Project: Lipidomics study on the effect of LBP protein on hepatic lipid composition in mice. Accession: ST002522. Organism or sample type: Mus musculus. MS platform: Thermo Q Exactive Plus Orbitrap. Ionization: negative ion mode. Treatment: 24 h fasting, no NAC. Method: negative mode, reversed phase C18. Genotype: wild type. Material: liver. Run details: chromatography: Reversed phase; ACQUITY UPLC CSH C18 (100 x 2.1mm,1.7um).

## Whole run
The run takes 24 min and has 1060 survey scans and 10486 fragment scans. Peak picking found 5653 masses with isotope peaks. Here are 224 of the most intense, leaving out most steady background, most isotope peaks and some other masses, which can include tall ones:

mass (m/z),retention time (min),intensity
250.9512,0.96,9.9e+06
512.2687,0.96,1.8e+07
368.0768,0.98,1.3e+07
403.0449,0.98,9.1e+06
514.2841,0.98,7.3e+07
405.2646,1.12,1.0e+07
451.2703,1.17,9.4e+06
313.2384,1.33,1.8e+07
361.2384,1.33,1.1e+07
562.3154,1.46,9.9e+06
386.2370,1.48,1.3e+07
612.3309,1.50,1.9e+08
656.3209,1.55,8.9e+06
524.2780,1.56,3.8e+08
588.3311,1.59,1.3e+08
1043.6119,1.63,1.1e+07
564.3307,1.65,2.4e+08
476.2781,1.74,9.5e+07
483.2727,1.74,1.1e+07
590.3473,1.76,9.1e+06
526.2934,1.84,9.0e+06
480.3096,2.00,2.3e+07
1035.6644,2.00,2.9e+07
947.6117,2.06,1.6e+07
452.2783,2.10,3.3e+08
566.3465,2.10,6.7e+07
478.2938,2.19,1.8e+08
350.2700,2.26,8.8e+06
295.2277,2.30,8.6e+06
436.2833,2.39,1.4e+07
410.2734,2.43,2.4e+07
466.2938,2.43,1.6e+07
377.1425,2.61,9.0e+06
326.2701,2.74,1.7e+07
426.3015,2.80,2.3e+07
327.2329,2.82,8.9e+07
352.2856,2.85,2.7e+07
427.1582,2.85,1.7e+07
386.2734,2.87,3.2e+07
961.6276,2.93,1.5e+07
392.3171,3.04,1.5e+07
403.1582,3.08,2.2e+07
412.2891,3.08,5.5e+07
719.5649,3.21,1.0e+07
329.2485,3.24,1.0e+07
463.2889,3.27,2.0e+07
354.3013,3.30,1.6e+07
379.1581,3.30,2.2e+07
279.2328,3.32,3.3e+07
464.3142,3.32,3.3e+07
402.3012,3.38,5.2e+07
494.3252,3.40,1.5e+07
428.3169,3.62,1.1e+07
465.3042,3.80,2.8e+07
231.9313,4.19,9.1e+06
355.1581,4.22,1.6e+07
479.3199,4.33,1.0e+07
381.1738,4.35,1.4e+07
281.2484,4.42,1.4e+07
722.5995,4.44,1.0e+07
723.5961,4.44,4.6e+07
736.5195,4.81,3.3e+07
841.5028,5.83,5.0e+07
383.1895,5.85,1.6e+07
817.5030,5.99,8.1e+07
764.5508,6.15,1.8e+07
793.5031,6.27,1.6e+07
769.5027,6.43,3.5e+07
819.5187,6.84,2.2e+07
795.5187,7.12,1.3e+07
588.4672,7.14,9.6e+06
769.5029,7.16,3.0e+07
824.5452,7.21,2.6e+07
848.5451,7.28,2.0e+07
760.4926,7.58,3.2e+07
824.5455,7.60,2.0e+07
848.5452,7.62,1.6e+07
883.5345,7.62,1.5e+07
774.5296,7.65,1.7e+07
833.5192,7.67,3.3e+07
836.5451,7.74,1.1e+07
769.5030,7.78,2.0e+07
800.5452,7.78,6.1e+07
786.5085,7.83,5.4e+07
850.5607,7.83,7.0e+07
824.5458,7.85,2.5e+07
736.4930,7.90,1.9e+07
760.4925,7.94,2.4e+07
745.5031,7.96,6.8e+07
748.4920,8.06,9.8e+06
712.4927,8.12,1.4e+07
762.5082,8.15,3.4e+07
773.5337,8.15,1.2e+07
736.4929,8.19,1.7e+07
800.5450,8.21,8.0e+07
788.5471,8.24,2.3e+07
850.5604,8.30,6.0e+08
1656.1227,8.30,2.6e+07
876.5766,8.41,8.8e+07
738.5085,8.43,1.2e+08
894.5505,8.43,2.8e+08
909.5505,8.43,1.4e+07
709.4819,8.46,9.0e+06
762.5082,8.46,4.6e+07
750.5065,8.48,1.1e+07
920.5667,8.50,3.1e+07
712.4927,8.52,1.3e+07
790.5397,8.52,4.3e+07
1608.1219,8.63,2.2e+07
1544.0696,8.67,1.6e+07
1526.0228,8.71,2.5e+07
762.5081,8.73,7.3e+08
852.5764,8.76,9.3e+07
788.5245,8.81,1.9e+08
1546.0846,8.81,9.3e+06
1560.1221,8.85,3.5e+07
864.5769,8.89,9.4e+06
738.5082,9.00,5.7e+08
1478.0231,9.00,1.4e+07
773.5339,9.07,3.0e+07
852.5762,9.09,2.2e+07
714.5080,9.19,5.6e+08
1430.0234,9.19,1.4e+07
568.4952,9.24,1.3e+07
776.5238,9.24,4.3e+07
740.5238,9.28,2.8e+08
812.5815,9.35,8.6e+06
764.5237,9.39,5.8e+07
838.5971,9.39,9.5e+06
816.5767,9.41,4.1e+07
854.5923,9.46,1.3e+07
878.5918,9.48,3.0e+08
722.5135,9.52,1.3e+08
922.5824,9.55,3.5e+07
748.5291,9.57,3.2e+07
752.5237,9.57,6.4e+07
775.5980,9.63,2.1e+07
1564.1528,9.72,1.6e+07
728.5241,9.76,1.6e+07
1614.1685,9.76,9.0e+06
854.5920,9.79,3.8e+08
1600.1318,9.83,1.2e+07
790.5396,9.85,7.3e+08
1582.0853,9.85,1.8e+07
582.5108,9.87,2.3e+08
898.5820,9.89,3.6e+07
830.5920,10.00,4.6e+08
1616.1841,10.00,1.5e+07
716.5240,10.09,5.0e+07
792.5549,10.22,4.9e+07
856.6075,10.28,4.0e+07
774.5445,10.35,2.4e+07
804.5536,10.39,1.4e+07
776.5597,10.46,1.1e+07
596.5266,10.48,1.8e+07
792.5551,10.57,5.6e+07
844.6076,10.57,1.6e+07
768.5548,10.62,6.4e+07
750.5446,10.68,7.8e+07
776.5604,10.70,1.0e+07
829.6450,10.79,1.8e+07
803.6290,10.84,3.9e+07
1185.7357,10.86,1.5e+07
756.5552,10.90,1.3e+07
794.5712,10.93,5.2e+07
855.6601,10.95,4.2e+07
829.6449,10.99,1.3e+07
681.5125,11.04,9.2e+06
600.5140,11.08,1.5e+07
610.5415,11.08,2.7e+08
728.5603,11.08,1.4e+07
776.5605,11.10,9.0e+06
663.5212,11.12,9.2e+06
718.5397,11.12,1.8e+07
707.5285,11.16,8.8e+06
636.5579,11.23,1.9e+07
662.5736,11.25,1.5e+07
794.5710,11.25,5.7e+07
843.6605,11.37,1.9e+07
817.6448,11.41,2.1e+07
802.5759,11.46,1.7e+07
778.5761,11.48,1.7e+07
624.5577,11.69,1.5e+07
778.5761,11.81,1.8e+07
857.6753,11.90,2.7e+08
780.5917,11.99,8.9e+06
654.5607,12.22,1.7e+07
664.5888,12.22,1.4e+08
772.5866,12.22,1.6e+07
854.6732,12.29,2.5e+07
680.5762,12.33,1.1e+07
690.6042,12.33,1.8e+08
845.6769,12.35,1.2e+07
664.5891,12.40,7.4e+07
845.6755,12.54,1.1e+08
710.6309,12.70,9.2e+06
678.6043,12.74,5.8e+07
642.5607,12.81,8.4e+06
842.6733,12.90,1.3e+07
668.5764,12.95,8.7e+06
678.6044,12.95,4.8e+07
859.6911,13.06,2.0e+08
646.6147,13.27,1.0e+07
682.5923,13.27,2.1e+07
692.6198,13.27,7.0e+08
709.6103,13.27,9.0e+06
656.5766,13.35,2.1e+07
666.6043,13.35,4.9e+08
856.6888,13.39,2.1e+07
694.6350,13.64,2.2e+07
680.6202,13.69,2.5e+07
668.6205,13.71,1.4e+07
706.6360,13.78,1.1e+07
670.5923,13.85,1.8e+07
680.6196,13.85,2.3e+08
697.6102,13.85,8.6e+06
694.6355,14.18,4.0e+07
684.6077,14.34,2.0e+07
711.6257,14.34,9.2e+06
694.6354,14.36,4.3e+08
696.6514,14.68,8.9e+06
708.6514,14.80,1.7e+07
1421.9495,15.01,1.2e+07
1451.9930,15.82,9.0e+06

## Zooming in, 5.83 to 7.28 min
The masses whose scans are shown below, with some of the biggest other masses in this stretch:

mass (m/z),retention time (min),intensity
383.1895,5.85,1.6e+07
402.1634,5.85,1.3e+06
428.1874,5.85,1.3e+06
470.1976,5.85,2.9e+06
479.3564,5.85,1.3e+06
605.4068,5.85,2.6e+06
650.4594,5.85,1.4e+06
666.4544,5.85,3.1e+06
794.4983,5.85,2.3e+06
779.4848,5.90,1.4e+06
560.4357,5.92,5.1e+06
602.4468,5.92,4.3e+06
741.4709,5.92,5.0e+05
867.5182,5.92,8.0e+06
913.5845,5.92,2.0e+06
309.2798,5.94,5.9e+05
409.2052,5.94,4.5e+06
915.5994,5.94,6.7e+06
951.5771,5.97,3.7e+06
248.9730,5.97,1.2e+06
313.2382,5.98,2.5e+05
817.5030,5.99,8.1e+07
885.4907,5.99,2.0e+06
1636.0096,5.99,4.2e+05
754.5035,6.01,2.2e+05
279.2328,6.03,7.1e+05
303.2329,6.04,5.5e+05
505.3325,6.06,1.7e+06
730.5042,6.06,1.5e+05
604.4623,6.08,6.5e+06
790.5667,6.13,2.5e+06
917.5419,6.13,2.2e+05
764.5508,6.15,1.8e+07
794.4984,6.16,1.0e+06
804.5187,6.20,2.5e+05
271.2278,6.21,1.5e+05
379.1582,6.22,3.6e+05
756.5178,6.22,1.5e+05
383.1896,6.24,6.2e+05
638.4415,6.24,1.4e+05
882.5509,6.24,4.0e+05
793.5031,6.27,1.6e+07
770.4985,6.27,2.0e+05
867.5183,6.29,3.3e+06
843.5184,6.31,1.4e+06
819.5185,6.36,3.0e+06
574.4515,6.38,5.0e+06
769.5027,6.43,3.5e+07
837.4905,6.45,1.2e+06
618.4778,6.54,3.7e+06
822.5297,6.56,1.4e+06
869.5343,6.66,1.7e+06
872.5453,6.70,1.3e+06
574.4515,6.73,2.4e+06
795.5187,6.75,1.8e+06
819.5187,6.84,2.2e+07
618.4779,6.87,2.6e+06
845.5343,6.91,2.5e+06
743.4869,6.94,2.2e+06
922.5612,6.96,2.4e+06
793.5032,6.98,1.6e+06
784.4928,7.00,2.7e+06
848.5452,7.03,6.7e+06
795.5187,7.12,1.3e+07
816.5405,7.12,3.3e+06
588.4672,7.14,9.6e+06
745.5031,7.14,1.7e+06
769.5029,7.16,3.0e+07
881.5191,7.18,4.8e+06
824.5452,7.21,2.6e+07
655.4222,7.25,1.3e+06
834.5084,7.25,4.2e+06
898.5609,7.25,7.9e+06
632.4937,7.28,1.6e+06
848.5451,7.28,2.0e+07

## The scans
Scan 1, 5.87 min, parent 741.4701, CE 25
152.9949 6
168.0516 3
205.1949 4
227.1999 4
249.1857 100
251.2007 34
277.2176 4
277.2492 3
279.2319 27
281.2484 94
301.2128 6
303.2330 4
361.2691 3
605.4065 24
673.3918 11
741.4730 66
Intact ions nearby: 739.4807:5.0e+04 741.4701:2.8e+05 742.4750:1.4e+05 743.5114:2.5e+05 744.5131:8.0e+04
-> PG 16:3_18:1, C40H71O10P, [M-H]-; phosphatidylglycerol (or its isomer BMP) by its class-specific fragments.
Fragment ions: 152.9949 = C3H6O5P-; 249.1857 = C16H25O2-; 251.2007 = C16H27O2-; 277.2176 = C18H29O2-; 279.2319 = C18H31O2-; 281.2484 = C18H33O2-; 741.4730 = C40H70O10P- (precursor)

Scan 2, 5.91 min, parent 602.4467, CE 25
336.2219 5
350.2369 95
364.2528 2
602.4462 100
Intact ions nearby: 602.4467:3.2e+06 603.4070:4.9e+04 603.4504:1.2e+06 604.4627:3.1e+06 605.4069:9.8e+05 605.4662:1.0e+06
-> Likely formula C33H65NO6S ([M-H]-, ion C33H64NO6S-). Class: Fatty Acyls.
Fragment ions: 336.2219 = C16H34NO4S-; 350.2369 = C17H36NO4S-; 602.4462 = C33H64NO6S- (precursor)

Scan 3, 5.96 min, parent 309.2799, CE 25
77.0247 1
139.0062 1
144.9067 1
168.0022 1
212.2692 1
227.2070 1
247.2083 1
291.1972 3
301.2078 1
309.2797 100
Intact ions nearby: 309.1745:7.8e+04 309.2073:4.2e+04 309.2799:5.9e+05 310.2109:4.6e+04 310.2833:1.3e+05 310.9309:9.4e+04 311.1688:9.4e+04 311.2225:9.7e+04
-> Likely formula C20H38O2 ([M-H]-, ion C20H37O2-).

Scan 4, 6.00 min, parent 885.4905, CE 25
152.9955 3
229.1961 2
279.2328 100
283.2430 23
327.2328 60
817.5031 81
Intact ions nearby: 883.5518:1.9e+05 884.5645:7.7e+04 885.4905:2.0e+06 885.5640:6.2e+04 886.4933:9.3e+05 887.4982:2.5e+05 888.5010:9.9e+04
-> Ion formula probably C47H75NaO12P-.
Fragment ions: 279.2328 = C18H31O2-; 283.2430 = C21H31-; 327.2328 = C22H31O2-; 817.5031 = C46H74O10P-

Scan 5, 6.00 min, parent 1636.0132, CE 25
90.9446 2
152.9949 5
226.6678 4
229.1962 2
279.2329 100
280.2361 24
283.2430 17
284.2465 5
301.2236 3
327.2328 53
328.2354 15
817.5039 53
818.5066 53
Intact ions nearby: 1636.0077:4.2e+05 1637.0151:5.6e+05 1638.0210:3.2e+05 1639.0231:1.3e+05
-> Ion formula probably C92H149O20P2-. Class: Glycerophospholipids. This ion alone may not settle the call.
Fragment ions: 152.9949 = C3H6O5P-; 279.2329 = C18H31O2-; 283.2430 = C21H31-; 327.2328 = C22H31O2-

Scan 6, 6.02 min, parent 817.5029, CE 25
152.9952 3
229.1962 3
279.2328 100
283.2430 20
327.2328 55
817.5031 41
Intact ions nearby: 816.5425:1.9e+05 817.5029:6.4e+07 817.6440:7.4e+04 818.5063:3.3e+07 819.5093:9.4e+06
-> Level 3: PG 18:2_22:6 | C46H75O10P | [M-H]-.
Fragment ions: 279.2328 = C18H31O2-; 283.2430 = C21H31-; 327.2328 = C22H31O2-; 817.5031 = C46H74O10P- (precursor)

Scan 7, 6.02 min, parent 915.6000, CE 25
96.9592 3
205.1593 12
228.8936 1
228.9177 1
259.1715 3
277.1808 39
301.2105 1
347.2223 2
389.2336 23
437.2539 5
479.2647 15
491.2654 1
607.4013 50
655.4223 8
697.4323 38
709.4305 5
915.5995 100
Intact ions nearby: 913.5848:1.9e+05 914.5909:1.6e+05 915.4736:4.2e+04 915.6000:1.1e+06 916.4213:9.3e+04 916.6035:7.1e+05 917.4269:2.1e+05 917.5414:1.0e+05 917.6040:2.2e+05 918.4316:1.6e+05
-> Tentatively CC(C)(C)c1cc(CCC(=O)OCC(CO)(COC(=O)CCc2cc(C(C)(C)C)c(O)c(C(C)(C)C)c2)COC(=O)CCc2cc(C(C)(C)C)c(O)c(C(C)(C)C)c2)cc(C(C)(C)C)c1O or a related isomer (C56H84O10, [M-H]-). Class: Benzene and substituted derivatives.
Fragment ions: 205.1593 = C14H21O-; 277.1808 = C17H25O3-; 389.2336 = C23H33O5-; 437.2539 = C24H37O7-; 479.2647 = C26H39O8-; 607.4013 = C38H55O6-; 655.4223 = C39H59O8-; 697.4323 = C41H61O9-; 709.4305 = C42H61O9-; 915.5995 = C56H83O10- (precursor)
Possible structures for C56H84O10 [M-H]- (probability): 0.43 CC(C)(C)c1cc(CCC(=O)OCC(CO)(COC(=O)CCc2cc(C(C)(C)C)c(O)c(C(C)(C)C)c2)COC(=O)CCc2cc(C(C)(C)C)c(O)c(C(C)(C)C)c2)cc(C(C)(C)C)c1O; 0.57 something else

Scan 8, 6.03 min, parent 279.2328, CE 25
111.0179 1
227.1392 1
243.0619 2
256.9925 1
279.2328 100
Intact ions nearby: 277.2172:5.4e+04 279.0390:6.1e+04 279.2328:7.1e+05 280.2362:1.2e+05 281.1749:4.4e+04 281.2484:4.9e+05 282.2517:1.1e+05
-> Ion formula probably C18H31O2-. May be an in-source fragment.

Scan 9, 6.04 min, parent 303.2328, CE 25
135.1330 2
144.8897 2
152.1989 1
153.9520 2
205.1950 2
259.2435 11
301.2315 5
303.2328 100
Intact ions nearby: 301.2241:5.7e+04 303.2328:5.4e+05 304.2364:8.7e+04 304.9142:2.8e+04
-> Ion formula probably C20H31O2-. May be an in-source fragment.
Fragment ions: 205.1950 = C15H25-; 259.2435 = C19H31-; 303.2328 = C20H31O2- (precursor)

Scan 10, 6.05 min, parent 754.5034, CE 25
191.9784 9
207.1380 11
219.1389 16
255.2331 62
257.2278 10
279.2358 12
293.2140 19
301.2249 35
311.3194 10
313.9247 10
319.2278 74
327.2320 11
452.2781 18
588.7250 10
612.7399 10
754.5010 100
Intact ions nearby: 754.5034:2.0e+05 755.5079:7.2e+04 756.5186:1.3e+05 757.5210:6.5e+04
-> Likely formula C41H74NO9P ([M-H]-, ion C41H73NO9P-). Class: Glycerophospholipids.
Fragment ions: 207.1380 = C13H19O2-; 219.1389 = C14H19O2-; 255.2331 = C16H31O2-; 257.2278 = C19H29-; 293.2140 = C21H27N-•; 319.2278 = C20H31O3-; 327.2320 = C22H31O2-; 452.2781 = C21H43NO7P-; 754.5010 = C41H73NO9P- (precursor)

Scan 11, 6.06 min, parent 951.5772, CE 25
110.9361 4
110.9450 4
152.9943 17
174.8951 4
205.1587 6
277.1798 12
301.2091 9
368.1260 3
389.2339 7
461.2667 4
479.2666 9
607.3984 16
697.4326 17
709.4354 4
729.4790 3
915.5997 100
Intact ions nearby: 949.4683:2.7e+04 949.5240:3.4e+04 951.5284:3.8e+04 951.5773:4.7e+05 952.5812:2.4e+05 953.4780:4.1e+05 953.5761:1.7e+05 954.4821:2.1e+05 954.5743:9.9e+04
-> Appears at about the same time as scan 7, and together they fit one molecule, C56H84O10, as [M-H]- there and [M+Cl]- here. The ion is then C56H84ClO10-.
Fragment ions: 205.1587 = C14H21O-; 277.1798 = C17H25O3-; 389.2339 = C23H33O5-; 697.4326 = C41H61O9-; 915.5997 = C56H83O10-
Possible structures for C56H84O10 [M+Cl]- (probability): 0.50 CC(C)(C)c1cc(CCC(=O)OCC(CO)(COC(=O)CCc2cc(C(C)(C)C)c(O)c(C(C)(C)C)c2)COC(=O)CCc2cc(C(C)(C)C)c(O)c(C(C)(C)C)c2)cc(C(C)(C)C)c1O; 0.50 something else

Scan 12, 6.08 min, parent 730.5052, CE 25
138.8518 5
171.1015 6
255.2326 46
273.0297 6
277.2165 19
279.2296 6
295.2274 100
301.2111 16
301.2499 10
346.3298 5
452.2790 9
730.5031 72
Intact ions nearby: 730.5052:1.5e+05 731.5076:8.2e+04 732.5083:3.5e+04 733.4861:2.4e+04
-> Lipid PE 34:2;O (C39H74NO9P, [M-H]-); chains and positions are not fixed.
Fragment ions: 255.2326 = C16H31O2-; 277.2165 = C18H29O2-; 295.2274 = C18H31O3-; 452.2790 = C21H43NO7P-; 730.5031 = C39H73NO9P- (precursor)

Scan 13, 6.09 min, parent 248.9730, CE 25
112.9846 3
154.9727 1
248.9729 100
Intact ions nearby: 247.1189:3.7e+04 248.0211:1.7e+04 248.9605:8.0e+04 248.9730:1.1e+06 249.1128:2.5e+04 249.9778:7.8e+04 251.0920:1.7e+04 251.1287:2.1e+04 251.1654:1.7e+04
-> Likely inorganic or metal-containing ion. This scan alone may not settle the call.

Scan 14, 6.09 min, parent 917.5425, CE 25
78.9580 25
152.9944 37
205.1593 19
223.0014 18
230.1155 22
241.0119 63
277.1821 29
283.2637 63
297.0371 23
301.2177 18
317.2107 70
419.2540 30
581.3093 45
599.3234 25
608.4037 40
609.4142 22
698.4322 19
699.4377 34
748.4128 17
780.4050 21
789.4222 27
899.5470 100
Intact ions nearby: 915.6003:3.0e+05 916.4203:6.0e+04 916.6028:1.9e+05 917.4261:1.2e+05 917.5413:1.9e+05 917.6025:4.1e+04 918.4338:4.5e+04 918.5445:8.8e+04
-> Ion formula probably C47H82O15P-.

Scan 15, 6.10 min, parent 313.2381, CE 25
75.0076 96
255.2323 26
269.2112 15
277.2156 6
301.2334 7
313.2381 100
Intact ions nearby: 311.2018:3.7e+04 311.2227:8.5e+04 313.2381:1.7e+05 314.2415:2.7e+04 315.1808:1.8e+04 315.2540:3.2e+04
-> Likely formula C18H34O4 ([M-H]-, ion C18H33O4-).

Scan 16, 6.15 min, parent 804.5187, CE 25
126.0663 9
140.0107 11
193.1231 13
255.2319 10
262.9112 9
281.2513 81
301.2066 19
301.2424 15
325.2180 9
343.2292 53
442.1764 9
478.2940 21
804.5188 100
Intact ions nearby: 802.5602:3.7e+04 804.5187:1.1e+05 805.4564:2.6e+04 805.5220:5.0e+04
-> The ion is C45H75NO9P-.

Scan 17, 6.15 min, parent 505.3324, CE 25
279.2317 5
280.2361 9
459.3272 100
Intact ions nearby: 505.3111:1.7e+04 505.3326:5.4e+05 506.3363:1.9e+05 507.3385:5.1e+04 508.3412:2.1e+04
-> Ion formula probably C33H45O4-.
Fragment ions: 459.3272 = C32H43O2-

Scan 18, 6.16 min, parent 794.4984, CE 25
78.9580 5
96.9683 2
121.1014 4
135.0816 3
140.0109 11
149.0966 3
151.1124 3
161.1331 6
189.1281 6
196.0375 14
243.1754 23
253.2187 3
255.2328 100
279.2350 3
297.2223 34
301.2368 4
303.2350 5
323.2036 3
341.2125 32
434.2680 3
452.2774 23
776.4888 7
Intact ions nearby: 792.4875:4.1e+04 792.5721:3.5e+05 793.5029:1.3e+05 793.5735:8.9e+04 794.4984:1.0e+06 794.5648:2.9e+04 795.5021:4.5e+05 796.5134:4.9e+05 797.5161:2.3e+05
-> C43H74NO10P, [M-H]-: PE 38:6;O2 or an isomer (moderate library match). Sum composition; the individual chains are not resolved. Class: phosphatidylethanolamine.
Fragment ions: 196.0375 = C5H11NO5P-; 255.2328 = C16H31O2-; 297.2223 = C21H29O-; 341.2125 = C22H29O3-; 452.2774 = C21H43NO7P-

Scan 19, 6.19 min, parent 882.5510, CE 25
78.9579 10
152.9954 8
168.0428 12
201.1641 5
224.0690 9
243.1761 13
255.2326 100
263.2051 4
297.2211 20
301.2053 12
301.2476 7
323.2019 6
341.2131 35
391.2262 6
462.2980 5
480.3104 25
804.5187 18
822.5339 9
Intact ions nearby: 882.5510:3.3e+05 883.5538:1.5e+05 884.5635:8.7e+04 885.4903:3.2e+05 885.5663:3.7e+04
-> Likely formula C46H80NO10P ([M+HCOO]-, ion C47H81NO12P-). Class: Glycerophospholipids.
Fragment ions: 152.9954 = C3H6O5P-; 168.0428 = C4H11NO4P-; 201.1641 = C15H21-; 224.0690 = C7H15NO5P-; 243.1761 = C17H23O-; 255.2326 = C16H31O2-; 301.2053 = C19H27NO2-•; 323.2019 = C22H27O2-; 341.2131 = C18H32NO3P-•; 391.2262 = C19H36O6P-; 462.2980 = C23H45NO6P-; 804.5187 = C45H75NO9P-

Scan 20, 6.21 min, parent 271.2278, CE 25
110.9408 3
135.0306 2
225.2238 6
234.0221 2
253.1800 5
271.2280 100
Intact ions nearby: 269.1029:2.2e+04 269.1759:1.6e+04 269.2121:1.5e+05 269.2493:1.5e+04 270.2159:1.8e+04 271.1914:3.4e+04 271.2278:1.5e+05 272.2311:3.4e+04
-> Ion formula probably C16H31O3-.

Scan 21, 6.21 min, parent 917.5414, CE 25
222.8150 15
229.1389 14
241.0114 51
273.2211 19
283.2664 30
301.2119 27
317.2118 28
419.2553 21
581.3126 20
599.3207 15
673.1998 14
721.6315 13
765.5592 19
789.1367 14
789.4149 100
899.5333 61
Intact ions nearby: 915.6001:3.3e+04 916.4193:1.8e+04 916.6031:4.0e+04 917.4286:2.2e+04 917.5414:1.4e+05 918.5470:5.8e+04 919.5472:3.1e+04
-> Ion formula probably C47H82O15P-. This scan alone may not settle the call.

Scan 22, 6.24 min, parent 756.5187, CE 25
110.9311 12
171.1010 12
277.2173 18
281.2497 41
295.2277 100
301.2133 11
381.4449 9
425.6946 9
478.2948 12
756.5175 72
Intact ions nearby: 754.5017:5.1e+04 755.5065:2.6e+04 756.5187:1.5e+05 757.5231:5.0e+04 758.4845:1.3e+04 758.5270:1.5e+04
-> Tentatively the lipid PE 36:3;O (C41H76NO9P, [M-H]-).
Fragment ions: 277.2173 = C18H29O2-; 295.2277 = C18H31O3-; 478.2948 = C23H45NO7P-; 756.5175 = C41H75NO9P- (precursor)

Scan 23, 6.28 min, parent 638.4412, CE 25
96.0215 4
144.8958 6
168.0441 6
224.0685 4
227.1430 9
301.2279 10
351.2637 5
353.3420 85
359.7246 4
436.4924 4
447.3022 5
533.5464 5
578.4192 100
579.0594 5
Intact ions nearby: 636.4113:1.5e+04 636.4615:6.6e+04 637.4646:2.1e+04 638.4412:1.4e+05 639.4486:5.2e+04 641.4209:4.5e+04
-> Level 3: LPC 23:0 | C31H64NO7P | [M+HCOO]-. Branching and the place of the chain on the backbone are not determined.
Fragment ions: 224.0685 = C7H15NO5P-; 227.1430 = C16H19O-; 353.3420 = C23H45O2-; 578.4192 = C30H61NO7P-

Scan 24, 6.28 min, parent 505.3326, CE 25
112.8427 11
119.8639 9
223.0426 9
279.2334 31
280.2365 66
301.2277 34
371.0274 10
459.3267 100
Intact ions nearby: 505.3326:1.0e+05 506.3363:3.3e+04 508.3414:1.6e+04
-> Ion formula probably C33H45O4-. This scan alone may not settle the call.
Fragment ions: 279.2334 = C18H31O2-; 459.3267 = C32H43O2-

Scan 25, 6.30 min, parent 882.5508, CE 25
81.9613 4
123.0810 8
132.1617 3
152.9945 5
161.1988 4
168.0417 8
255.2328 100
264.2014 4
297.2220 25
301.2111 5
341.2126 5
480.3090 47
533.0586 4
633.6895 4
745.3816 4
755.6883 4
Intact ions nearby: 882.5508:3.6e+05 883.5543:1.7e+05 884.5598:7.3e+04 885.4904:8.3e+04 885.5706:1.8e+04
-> Likely formula C46H80NO10P ([M+HCOO]-, ion C47H81NO12P-). Class: Glycerophospholipids. This scan alone may not settle the call.
Fragment ions: 123.0810 = C8H11O-; 255.2328 = C16H31O2-; 297.2220 = C21H29O-; 341.2126 = C22H29O3-; 480.3090 = C23H47NO7P-

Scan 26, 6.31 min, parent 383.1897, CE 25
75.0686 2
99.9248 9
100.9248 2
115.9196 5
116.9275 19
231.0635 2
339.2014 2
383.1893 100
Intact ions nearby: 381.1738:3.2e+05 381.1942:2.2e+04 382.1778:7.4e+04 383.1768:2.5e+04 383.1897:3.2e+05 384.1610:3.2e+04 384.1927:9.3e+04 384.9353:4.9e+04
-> Likely iron adduct ion: FeC16H38NO3Cl-.

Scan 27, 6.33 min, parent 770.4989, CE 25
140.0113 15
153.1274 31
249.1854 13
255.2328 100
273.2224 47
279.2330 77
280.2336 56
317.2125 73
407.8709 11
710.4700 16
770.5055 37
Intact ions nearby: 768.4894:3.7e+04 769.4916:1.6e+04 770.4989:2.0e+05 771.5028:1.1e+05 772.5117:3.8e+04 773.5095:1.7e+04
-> Likely formula C41H74NO10P ([M-H]-, ion C41H73NO10P-). Class: Glycerophospholipids.
Fragment ions: 140.0113 = C2H7NO4P-; 153.1274 = C10H17O-; 249.1854 = C16H25O2-; 255.2328 = C16H31O2-; 273.2224 = C19H29O-; 279.2330 = C18H31O2-; 317.2125 = C20H29O3-; 770.5055 = C41H73NO10P- (precursor)

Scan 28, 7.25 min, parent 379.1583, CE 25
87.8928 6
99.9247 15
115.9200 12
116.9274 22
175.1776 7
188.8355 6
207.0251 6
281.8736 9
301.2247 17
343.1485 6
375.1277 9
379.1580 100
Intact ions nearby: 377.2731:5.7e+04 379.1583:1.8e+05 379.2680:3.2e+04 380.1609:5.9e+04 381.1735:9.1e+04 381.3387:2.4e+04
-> Ion formula probably C23H24ClN2O-.

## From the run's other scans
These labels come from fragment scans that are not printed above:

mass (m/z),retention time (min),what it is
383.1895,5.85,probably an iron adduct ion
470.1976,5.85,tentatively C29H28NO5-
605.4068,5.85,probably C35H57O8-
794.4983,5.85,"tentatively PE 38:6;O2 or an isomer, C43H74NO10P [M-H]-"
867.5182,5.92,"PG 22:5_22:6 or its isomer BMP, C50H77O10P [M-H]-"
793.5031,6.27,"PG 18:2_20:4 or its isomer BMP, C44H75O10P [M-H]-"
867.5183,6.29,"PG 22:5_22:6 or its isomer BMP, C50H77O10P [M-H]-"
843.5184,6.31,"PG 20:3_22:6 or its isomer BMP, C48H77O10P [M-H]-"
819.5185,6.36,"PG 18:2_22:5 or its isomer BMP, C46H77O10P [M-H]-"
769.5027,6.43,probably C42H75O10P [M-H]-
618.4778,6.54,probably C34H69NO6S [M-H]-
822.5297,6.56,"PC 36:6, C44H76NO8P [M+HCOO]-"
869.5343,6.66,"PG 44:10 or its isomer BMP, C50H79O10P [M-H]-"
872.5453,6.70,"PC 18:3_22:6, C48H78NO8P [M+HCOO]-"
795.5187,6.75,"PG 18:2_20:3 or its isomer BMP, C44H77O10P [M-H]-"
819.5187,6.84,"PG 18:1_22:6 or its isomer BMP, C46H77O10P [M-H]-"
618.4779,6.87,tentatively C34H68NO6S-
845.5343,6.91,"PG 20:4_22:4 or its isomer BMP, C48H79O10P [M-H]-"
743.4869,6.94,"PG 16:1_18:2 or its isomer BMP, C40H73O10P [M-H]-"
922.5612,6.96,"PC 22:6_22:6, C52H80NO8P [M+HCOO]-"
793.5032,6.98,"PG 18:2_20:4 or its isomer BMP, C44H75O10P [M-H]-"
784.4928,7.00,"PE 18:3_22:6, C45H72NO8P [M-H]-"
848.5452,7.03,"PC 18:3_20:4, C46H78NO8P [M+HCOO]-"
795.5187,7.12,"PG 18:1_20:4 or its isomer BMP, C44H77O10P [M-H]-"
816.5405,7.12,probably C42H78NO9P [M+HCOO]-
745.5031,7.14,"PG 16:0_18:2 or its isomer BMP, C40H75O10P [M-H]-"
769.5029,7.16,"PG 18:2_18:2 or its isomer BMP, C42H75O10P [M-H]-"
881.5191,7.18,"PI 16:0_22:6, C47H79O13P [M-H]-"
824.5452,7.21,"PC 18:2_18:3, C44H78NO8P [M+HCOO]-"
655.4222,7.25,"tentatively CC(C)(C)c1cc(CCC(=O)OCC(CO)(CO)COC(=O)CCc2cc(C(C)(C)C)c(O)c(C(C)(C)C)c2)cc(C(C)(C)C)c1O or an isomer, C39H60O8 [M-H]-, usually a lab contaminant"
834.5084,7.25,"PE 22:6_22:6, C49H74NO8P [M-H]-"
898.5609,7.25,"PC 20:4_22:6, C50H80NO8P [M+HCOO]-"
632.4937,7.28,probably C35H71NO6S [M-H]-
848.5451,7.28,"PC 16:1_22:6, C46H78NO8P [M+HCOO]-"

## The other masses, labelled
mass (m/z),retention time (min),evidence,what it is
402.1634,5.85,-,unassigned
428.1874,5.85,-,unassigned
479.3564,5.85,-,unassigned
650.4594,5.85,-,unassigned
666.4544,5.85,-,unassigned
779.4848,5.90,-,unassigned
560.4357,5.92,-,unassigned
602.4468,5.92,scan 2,probably C33H65NO6S [M-H]-
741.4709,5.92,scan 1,"PG 16:3_18:1 or its isomer BMP, C40H71O10P [M-H]-"
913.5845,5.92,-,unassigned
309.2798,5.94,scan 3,probably C20H38O2 [M-H]-
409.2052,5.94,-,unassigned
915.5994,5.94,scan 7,"tentatively CC(C)(C)c1cc(CCC(=O)OCC(CO)(COC(=O)CCc2cc(C(C)(C)C)c(O)c(C(C)(C)C)c2)COC(=O)CCc2cc(C(C)(C)C)c(O)c(C(C)(C)C)c2)cc(C(C)(C)C)c1O or an isomer, C56H84O10 [M-H]-, usually a lab contaminant"
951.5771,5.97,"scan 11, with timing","probably [M+Cl]- of the molecule that gives 915.5994 (C56H84O10), usually a lab contaminant"
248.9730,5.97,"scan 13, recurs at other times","probably an inorganic or metal-containing ion (perhaps background, or a peak's tail)"
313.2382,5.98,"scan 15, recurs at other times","probably C18H34O4 [M-H]- (perhaps background, or a peak's tail)"
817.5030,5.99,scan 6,"PG 18:2_22:6 or its isomer BMP, C46H75O10P [M-H]-"
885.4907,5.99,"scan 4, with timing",probably [M-H+HCOONa]- of the molecule that gives 817.5030 (PG 18:2_22:6 or its isomer BMP)
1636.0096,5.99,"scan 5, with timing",probably [2M-H]- of the molecule that gives 817.5030 (PG 18:2_22:6 or its isomer BMP)
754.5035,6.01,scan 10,probably C41H74NO9P [M-H]-
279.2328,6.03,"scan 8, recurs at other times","tentatively C18H31O2- (perhaps background, or a peak's tail)"
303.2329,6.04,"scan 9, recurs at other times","tentatively C20H31O2- (perhaps background, or a peak's tail)"
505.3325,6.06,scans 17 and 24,tentatively C33H45O4-
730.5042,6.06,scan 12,"PE 34:2;O, C39H74NO9P [M-H]-"
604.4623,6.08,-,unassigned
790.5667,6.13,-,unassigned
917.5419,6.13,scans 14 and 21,tentatively C47H82O15P-
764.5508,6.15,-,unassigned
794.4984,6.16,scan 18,"tentatively PE 38:6;O2 or an isomer, C43H74NO10P [M-H]-"
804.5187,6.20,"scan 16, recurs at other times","probably C45H75NO9P- (perhaps background, or a peak's tail)"
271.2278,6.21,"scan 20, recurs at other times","tentatively C16H31O3- (perhaps background, or a peak's tail)"
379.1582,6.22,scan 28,tentatively C23H24ClN2O-
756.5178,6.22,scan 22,"tentatively PE 36:3;O, C41H76NO9P [M-H]-"
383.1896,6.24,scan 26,probably an iron adduct ion
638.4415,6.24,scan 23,"LPC 23:0, C31H64NO7P [M+HCOO]-"
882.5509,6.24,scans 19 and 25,probably C46H80NO10P [M+HCOO]-
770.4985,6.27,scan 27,probably C41H74NO10P [M-H]-
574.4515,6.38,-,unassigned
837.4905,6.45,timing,probably [M-H+HCOONa]- of the molecule that gives 769.5027 (C42H75O10P)
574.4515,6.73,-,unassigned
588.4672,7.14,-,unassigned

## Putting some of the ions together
- At 5.94 min, 2 masses probably come from one molecule, tentatively CC(C)(C)c1cc(CCC(=O)OCC(CO)(COC(=O)CCc2cc(C(C)(C)C)c(O)c(C(C)(C)C)c2)COC(=O)CCc2cc(C(C)(C)C)c(O)c(C(C)(C)C)c2)cc(C(C)(C)C)c1O or an isomer (C56H84O10), usually a lab contaminant: 915.5994 [M-H]- and 951.5771 [M+Cl]-.
- At 5.99 min, 3 masses probably come from one molecule, PG 18:2_22:6 or its isomer BMP (C46H75O10P): 817.5030 [M-H]-, 885.4907 [M-H+HCOONa]- and 1636.0096 [2M-H]-.
- At 6.43 min, 2 masses probably come from one molecule, C42H75O10P: 769.5027 [M-H]- and 837.4905 [M-H+HCOONa]-.